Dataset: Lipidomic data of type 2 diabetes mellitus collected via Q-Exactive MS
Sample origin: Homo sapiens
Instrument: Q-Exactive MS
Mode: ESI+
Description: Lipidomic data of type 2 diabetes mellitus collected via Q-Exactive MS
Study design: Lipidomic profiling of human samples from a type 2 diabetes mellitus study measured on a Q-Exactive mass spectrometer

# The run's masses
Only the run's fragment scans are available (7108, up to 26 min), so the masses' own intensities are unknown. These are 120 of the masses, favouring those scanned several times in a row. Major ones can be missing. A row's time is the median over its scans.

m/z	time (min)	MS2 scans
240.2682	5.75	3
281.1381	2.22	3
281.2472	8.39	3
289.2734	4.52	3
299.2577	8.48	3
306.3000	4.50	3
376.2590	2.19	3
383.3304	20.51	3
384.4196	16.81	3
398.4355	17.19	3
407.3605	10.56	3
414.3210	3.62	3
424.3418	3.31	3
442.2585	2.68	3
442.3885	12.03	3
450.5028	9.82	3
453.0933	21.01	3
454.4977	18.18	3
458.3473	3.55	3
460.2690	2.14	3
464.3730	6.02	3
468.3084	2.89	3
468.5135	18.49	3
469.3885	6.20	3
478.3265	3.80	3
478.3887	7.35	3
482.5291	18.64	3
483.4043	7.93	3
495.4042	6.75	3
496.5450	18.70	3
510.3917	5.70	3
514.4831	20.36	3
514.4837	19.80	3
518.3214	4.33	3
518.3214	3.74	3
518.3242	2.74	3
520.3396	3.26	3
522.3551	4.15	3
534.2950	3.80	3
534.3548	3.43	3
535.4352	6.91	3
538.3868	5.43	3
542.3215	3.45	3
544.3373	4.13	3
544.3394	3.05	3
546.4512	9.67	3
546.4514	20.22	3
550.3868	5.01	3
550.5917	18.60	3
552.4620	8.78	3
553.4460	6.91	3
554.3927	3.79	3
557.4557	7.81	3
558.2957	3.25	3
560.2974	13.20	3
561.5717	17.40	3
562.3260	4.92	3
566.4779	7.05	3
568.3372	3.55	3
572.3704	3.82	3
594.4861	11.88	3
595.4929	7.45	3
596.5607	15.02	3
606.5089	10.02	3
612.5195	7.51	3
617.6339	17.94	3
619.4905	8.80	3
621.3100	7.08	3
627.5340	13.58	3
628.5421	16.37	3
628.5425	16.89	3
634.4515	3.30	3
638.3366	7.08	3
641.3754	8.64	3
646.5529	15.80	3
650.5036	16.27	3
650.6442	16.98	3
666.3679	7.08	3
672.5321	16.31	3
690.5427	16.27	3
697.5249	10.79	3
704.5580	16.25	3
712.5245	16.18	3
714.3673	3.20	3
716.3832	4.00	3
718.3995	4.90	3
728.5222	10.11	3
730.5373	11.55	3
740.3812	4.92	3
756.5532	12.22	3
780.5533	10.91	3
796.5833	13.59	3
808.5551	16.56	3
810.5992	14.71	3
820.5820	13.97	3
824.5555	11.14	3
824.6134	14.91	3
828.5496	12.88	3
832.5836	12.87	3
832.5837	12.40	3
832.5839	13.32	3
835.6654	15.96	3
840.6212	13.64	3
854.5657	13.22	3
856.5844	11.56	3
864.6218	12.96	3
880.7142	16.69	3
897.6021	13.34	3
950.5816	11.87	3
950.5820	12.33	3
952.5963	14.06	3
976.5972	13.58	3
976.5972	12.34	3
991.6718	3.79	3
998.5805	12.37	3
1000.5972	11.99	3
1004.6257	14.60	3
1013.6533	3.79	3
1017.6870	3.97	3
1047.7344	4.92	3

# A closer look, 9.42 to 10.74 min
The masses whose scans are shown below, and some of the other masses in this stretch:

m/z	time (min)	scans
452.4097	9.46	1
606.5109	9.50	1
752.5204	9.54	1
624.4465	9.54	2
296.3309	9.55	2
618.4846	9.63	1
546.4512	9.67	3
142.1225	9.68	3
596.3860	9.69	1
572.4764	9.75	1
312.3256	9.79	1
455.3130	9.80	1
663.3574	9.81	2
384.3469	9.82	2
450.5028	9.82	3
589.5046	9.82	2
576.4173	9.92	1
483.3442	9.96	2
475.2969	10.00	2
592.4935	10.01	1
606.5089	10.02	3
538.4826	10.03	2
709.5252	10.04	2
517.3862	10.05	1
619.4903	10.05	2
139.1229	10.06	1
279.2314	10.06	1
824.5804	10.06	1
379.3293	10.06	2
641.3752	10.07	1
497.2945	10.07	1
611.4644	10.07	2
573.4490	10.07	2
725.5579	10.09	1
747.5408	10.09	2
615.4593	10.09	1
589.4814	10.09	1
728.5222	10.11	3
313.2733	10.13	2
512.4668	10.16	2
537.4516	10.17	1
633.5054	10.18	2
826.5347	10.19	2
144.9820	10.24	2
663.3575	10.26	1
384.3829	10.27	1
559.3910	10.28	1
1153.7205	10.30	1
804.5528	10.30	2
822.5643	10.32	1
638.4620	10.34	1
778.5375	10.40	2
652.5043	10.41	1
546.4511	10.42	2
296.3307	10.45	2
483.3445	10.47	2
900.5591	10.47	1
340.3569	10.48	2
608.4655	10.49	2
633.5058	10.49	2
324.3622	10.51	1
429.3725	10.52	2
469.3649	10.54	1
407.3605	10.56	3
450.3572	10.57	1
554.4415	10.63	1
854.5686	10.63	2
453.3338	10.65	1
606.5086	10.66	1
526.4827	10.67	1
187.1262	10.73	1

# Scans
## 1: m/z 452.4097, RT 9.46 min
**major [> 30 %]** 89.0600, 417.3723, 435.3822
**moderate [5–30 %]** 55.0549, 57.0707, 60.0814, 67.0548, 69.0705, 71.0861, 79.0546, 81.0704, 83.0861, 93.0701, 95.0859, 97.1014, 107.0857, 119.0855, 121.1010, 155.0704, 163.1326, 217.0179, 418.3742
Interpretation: Ion C28H54NO3+, likely [M+NH4]+ of C28H50O3; structure open.
Annotated peaks: 163.1326: C8H19O3+ | 155.0704: C8H11O3+ | 121.1010: C9H13+ | 119.0855: C9H11+ | 107.0857: C8H11+ | 97.1014: C7H13+ | 95.0859: C7H11+ | 93.0701: C7H9+ | 83.0861: C6H11+ | 81.0704: C6H9+ | 79.0546: C6H7+ | 71.0861: C5H11+ | 69.0705: C5H9+ | 67.0548: C5H7+ | 57.0707: C4H9+ | 55.0549: C4H7+

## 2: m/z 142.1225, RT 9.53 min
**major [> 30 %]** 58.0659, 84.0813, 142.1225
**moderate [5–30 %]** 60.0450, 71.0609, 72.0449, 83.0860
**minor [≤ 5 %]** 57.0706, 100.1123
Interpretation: Ion C8H16NO+, likely [M+H]+ of C8H15NO; structure open.
Annotated peaks: 142.1225: precursor | 100.1123: C6H14N+ (C2H2O lost) | 84.0813: C5H10N+ (C3H6O lost) | 83.0860: C6H11+ (C2H5NO lost) | 72.0449: C3H6NO+ (C5H10 lost) | 60.0450: C2H6NO+ (C6H10 lost) | 58.0659: C3H8N+ (C5H8O lost) | 57.0706: C4H9+ (C4H7NO lost)

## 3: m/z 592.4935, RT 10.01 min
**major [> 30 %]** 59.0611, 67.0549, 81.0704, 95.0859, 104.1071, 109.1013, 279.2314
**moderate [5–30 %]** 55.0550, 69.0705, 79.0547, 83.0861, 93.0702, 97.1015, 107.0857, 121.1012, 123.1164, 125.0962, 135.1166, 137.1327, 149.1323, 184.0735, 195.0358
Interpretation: Composition C36H66NO5+; not identified further.
Annotated peaks: 149.1323: C11H17+ | 137.1327: C10H17+ | 135.1166: C10H15+ | 125.0962: C8H13O+ | 123.1164: C9H15+ | 121.1012: C9H13+ | 109.1013: C8H13+ | 107.0857: C8H11+ | 97.1015: C7H13+ | 95.0859: C7H11+ | 93.0702: C7H9+ | 83.0861: C6H11+ | 81.0704: C6H9+ | 79.0547: C6H7+ | 69.0705: C5H9+ | 67.0549: C5H7+ | 55.0550: C4H7+

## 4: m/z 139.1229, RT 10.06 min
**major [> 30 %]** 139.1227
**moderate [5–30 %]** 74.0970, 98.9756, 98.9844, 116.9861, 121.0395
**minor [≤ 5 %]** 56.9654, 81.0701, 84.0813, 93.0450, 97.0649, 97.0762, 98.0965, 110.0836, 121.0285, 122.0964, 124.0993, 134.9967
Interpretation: Ion formula probably C8H15N2+. The call may need more than this one scan.

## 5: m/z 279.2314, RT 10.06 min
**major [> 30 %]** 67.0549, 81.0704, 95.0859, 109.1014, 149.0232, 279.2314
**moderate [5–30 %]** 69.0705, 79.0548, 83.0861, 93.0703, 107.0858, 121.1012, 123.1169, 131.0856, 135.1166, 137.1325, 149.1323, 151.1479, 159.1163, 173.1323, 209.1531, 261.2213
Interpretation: Composition C18H31O2+; not identified further.
Annotated peaks: 279.2314: precursor | 261.2213: C18H29O+ (H2O lost) | 151.1479: C11H19+ | 149.1323: C11H17+ | 137.1325: C10H17+ | 135.1166: C10H15+ | 131.0856: C10H11+ | 123.1169: C9H15+ | 121.1012: C9H13+ | 109.1014: C8H13+ | 107.0858: C8H11+ | 95.0859: C7H11+ | 93.0703: C7H9+ | 83.0861: C6H11+ | 81.0704: C6H9+ | 79.0548: C6H7+ | 69.0705: C5H9+ | 67.0549: C5H7+

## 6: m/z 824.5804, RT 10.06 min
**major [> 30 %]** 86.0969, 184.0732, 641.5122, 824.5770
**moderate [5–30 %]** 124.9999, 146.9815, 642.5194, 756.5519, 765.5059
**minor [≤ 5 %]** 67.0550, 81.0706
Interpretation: Probably PC 38:5;O, C46H82NO9P, as [M+H]+. This scan alone may not settle the call.
Annotated peaks: 824.5770: precursor | 641.5122: C34H74O8P+ | 184.0732: C5H15NO4P+ | 124.9999: C2H6O4P+ | 86.0969: C5H12N+ | 81.0706: C6H9+ | 67.0550: C5H7+

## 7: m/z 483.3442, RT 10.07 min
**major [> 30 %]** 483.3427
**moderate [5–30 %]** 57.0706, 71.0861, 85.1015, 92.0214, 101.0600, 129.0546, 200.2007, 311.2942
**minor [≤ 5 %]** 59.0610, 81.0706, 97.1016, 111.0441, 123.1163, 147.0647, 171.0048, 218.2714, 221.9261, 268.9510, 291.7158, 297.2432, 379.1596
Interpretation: Small ions: 129.0546 C6H9O3+, 111.0441 C6H7O2+, 101.0600 C5H9O2+, 97.1016 C7H13+, 85.1015 C6H13+, 71.0861 C5H11+, 59.0610 C2H7N2+.

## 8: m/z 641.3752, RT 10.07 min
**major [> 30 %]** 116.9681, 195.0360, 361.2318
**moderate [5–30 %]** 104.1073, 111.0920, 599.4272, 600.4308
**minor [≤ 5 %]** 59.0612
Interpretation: Small ions: 111.0920 C6H11N2+, 104.1073 C5H14NO+.

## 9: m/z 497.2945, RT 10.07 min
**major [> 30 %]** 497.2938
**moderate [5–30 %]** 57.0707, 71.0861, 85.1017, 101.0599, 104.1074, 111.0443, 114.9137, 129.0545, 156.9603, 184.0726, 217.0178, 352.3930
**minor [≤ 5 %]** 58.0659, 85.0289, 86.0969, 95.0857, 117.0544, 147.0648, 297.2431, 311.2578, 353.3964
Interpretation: Small ions: 129.0545 C6H9O3+, 117.0544 C5H9O3+, 111.0443 C6H7O2+, 104.1074 C5H14NO+, 101.0599 C5H9O2+, 95.0857 C7H11+, 86.0969 C5H12N+, 85.1017 C6H13+, 85.0289 C4H5O2+, 71.0861 C5H11+.

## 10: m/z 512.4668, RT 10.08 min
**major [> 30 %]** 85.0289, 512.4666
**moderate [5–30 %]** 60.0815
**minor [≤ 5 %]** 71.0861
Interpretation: acylcarnitine; CAR 24:0; C31H61NO4; [M+H]+.
Annotated peaks: 512.4666: precursor | 85.0289: C4H5O2+ | 71.0861: C5H11+ | 60.0815: C3H10N+

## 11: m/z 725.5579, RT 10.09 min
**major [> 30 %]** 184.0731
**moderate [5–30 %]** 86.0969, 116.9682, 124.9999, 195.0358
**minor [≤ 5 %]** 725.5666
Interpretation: Probably SM 36:4;O2, C41H77N2O6P, as [M+H]+.
Annotated peaks: 725.5666: precursor | 184.0731: C5H15NO4P+ | 124.9999: C2H6O4P+ | 86.0969: C5H12N+

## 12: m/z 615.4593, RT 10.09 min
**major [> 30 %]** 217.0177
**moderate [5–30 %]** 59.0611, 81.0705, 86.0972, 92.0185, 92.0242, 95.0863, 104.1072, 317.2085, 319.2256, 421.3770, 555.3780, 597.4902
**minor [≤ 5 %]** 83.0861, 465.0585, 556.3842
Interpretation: Ion formula probably C36H64NaO6+. The call may need more than this one scan.

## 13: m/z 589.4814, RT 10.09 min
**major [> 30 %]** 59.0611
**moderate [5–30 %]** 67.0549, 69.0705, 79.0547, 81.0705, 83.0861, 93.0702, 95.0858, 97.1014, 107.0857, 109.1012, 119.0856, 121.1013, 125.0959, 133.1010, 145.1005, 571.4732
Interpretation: Ion formula probably C37H65O5+. This scan alone may not settle the call.

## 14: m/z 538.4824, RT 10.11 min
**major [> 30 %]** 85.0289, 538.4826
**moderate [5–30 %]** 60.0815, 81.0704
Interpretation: Composition C33H64NO4+; not identified further.
Annotated peaks: 538.4826: precursor | 85.0289: C4H5O2+ | 81.0704: C6H9+ | 60.0815: C3H10N+

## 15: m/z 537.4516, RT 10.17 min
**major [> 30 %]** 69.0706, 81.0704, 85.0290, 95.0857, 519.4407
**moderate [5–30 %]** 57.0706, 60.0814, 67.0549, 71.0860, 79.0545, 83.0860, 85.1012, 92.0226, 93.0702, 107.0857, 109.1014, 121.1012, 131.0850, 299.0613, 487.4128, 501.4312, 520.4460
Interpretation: Ion formula probably C33H61O5+.
Annotated peaks: 519.4407: C33H59O4+ (H2O lost) | 501.4312: C33H57O3+ (2 H2O lost) | 131.0850: C10H11+ | 121.1012: C9H13+ | 109.1014: C8H13+ | 107.0857: C8H11+ | 95.0857: C7H11+ | 93.0702: C7H9+ | 85.1012: C6H13+ | 85.0290: C4H5O2+ | 83.0860: C6H11+ | 81.0704: C6H9+ | 79.0545: C6H7+ | 71.0860: C5H11+ | 69.0706: C5H9+ | 67.0549: C5H7+ | 57.0706: C4H9+

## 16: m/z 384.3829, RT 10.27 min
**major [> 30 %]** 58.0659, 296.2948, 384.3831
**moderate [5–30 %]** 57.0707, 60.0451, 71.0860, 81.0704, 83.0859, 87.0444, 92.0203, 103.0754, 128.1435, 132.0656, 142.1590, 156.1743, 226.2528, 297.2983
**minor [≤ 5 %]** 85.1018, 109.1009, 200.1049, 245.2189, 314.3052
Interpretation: Composition C24H50NO2+; not identified further.
Annotated peaks: 384.3831: precursor | 314.3052: C19H40NO2+ (C5H10 lost) | 296.2948: C19H38NO+ (C5H12O lost) | 226.2528: C15H32N+ | 156.1743: C10H22N+ | 142.1590: C9H20N+ | 128.1435: C8H18N+ | 109.1009: C8H13+ | 103.0754: C5H11O2+ | 87.0444: C4H7O2+ | 85.1018: C6H13+ | 83.0859: C6H11+ | 81.0704: C6H9+ | 71.0860: C5H11+ | 60.0451: C2H6NO+ | 58.0659: C3H8N+ | 57.0707: C4H9+

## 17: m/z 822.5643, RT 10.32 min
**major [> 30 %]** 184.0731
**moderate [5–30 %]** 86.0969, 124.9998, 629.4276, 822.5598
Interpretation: Ion C46H81NO9P+, likely [M+H]+ of C46H80NO9P; structure open. Class: Glycerophospholipids.
Annotated peaks: 822.5598: precursor | 184.0731: C5H15NO4P+ | 124.9998: C2H6O4P+ | 86.0969: C5H12N+

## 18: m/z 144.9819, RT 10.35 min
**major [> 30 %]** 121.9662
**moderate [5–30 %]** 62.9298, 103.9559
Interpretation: Likely inorganic or metal-containing ion.

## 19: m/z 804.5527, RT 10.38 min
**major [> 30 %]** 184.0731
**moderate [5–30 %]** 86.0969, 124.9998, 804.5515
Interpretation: [M+H]+ of PC 38:7, C46H78NO8P (rule-based lipid annotation). Sum composition; the individual chains are not resolved.
Annotated peaks: 804.5515: precursor | 184.0731: C5H15NO4P+ | 124.9998: C2H6O4P+ | 86.0969: C5H12N+

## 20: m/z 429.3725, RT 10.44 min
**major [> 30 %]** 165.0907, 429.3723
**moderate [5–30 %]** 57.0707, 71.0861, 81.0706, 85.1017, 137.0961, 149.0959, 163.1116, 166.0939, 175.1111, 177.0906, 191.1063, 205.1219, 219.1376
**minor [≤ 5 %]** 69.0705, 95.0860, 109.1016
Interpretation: Composition C29H49O2+; not identified further.
Possible structures for C29H48O2 [M+H]+ (probability): Cc1c(C)c2c(c(C)c1O)CCC(C)(C=CCC(C)CCCC(C)CCCC(C)C)O2 0.26 | something else 0.74
Annotated peaks: 429.3723: precursor | 219.1376: C14H19O2+ | 205.1219: C13H17O2+ | 191.1063: C12H15O2+ | 177.0906: C11H13O2+ | 165.0907: C10H13O2+ | 163.1116: C11H15O+ | 149.0959: C10H13O+ | 137.0961: C9H13O+ | 109.1016: C8H13+ | 95.0860: C7H11+ | 85.1017: C6H13+ | 81.0706: C6H9+ | 71.0861: C5H11+ | 69.0705: C5H9+ | 57.0707: C4H9+

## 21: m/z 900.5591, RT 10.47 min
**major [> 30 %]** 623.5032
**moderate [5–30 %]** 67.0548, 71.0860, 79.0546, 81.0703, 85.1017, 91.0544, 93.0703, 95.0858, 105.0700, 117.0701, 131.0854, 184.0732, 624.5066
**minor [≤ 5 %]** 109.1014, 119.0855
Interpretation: Lipid: PI 38:6 (C47H79O13P, [M+NH4]+).
Annotated peaks: 131.0854: C10H11+ | 119.0855: C9H11+ | 117.0701: C9H9+ | 109.1014: C8H13+ | 105.0700: C8H9+ | 95.0858: C7H11+ | 93.0703: C7H9+ | 91.0544: C7H7+ | 85.1017: C6H13+ | 81.0703: C6H9+ | 79.0546: C6H7+ | 71.0860: C5H11+ | 67.0548: C5H7+

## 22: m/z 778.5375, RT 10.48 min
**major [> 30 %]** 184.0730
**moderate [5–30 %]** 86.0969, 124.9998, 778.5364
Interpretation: Level 3: PC 36:6 | C44H76NO8P | [M+H]+.
Annotated peaks: 778.5364: precursor | 184.0730: C5H15NO4P+ | 124.9998: C2H6O4P+ | 86.0969: C5H12N+

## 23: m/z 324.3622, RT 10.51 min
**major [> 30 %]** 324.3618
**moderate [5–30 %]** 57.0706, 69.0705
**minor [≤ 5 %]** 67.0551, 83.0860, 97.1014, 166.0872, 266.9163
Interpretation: Composition C22H46N+; not identified further.
Annotated peaks: 324.3618: precursor | 97.1014: C7H13+ | 83.0860: C6H11+ | 69.0705: C5H9+ | 67.0551: C5H7+ | 57.0706: C4H9+

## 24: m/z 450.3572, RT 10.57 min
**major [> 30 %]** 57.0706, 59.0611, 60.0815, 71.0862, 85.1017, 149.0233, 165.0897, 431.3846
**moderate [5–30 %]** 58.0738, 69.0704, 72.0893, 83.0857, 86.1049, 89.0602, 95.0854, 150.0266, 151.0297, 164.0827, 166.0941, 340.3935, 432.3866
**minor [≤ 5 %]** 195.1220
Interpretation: Composition C27H48NO4+; not identified further. Another ion of the same compound would help confirm this.
Annotated peaks: 164.0827: C10H12O2+• | 149.0233: C8H5O3+ | 95.0854: C7H11+ | 85.1017: C6H13+ | 83.0857: C6H11+ | 71.0862: C5H11+ | 69.0704: C5H9+ | 57.0706: C4H9+

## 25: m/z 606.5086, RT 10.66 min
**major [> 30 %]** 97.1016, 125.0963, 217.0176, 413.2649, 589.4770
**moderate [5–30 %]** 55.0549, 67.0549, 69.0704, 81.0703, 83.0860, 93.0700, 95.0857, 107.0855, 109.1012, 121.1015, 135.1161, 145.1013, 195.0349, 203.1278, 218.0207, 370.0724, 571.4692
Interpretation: Ion formula probably C37H68NO5+.
Annotated peaks: 203.1278: C10H19O4+ | 145.1013: C11H13+ | 125.0963: C8H13O+ | 121.1015: C9H13+ | 109.1012: C8H13+ | 107.0855: C8H11+ | 97.1016: C7H13+ | 95.0857: C7H11+ | 93.0700: C7H9+ | 83.0860: C6H11+ | 81.0703: C6H9+ | 69.0704: C5H9+ | 67.0549: C5H7+ | 55.0549: C4H7+

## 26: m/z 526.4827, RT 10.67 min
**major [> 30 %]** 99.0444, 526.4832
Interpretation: The ion is best explained as C32H64NO4+.
Annotated peaks: 526.4832: precursor | 99.0444: C5H7O2+

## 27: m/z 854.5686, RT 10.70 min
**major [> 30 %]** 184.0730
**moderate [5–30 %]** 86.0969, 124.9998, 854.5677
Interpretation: Lipid: PC 42:10 (C50H80NO8P, [M+H]+).
Annotated peaks: 854.5677: precursor | 184.0730: C5H15NO4P+ | 124.9998: C2H6O4P+ | 86.0969: C5H12N+

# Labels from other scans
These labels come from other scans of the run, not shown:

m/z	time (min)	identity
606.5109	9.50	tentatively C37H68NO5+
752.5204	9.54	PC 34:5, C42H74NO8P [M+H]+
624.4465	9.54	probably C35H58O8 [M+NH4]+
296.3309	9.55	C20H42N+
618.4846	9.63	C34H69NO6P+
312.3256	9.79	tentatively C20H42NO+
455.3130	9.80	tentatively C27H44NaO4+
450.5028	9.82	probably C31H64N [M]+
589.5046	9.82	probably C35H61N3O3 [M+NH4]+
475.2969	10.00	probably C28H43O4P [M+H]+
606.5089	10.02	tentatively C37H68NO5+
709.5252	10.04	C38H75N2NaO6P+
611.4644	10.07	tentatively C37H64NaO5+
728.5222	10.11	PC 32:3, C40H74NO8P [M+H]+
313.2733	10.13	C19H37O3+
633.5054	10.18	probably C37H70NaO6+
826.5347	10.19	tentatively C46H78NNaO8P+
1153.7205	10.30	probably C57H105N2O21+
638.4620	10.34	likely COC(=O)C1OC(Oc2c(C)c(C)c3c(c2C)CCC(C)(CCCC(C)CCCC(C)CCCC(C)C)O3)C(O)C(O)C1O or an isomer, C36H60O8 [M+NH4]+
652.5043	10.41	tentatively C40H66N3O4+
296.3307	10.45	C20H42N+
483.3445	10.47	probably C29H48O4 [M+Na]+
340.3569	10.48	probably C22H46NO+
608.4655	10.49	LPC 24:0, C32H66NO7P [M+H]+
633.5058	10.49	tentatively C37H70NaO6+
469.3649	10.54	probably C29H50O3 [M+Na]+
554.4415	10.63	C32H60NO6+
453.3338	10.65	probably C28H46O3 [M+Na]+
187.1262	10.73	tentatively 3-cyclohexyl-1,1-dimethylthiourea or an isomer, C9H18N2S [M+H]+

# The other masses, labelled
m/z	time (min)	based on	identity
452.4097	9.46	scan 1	probably C28H50O3 [M+NH4]+
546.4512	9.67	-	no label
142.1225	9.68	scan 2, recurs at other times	probably C8H15NO [M+H]+ (perhaps background, or a peak's tail)
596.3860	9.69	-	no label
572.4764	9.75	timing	probably [M+H]+ of the molecule that gives 589.5046 (C35H61N3O3)
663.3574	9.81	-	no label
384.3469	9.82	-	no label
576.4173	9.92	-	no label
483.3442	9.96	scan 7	no label
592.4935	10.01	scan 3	C36H66NO5+
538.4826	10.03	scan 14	C33H64NO4+
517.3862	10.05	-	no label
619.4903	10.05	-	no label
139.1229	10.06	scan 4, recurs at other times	tentatively C8H15N2+ (perhaps background, or a peak's tail)
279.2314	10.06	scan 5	C18H31O2+
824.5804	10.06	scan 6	likely PC 38:5;O, C46H82NO9P [M+H]+
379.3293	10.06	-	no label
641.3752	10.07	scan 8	no label
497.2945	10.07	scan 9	no label
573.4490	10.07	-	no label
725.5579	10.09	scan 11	likely SM 36:4;O2, C41H77N2O6P [M+H]+
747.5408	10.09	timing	probably [M+Na]+ of the molecule that gives 725.5579 (likely SM 36:4;O2)
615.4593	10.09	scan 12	tentatively C36H64NaO6+
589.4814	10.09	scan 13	tentatively C37H65O5+
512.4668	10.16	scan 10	CAR 24:0, C31H61NO4 [M+H]+
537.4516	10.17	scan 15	tentatively C33H61O5+
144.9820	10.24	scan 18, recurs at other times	probably an inorganic or metal-containing ion (perhaps background, or a peak's tail)
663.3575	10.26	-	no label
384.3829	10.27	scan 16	C24H50NO2+
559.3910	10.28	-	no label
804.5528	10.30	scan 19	PC 38:7, C46H78NO8P [M+H]+
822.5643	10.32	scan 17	probably C46H80NO9P [M+H]+
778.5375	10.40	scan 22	PC 36:6, C44H76NO8P [M+H]+
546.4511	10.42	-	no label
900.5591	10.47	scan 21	PI 38:6, C47H79O13P [M+NH4]+
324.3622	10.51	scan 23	C22H46N+
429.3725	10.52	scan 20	C29H49O2+
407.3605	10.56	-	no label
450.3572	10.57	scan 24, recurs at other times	probably C27H48NO4+ (perhaps background, or a peak's tail)
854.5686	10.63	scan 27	PC 42:10, C50H80NO8P [M+H]+
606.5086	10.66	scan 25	tentatively C37H68NO5+
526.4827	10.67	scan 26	C32H64NO4+

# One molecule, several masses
- At 9.82 min, 2 masses probably come from one molecule, C35H61N3O3: 589.5046 [M+NH4]+ and 572.4764 [M+H]+.
- At 10.09 min, 2 masses probably come from one molecule, likely SM 36:4;O2 (C41H77N2O6P): 725.5579 [M+H]+ and 747.5408 [M+Na]+.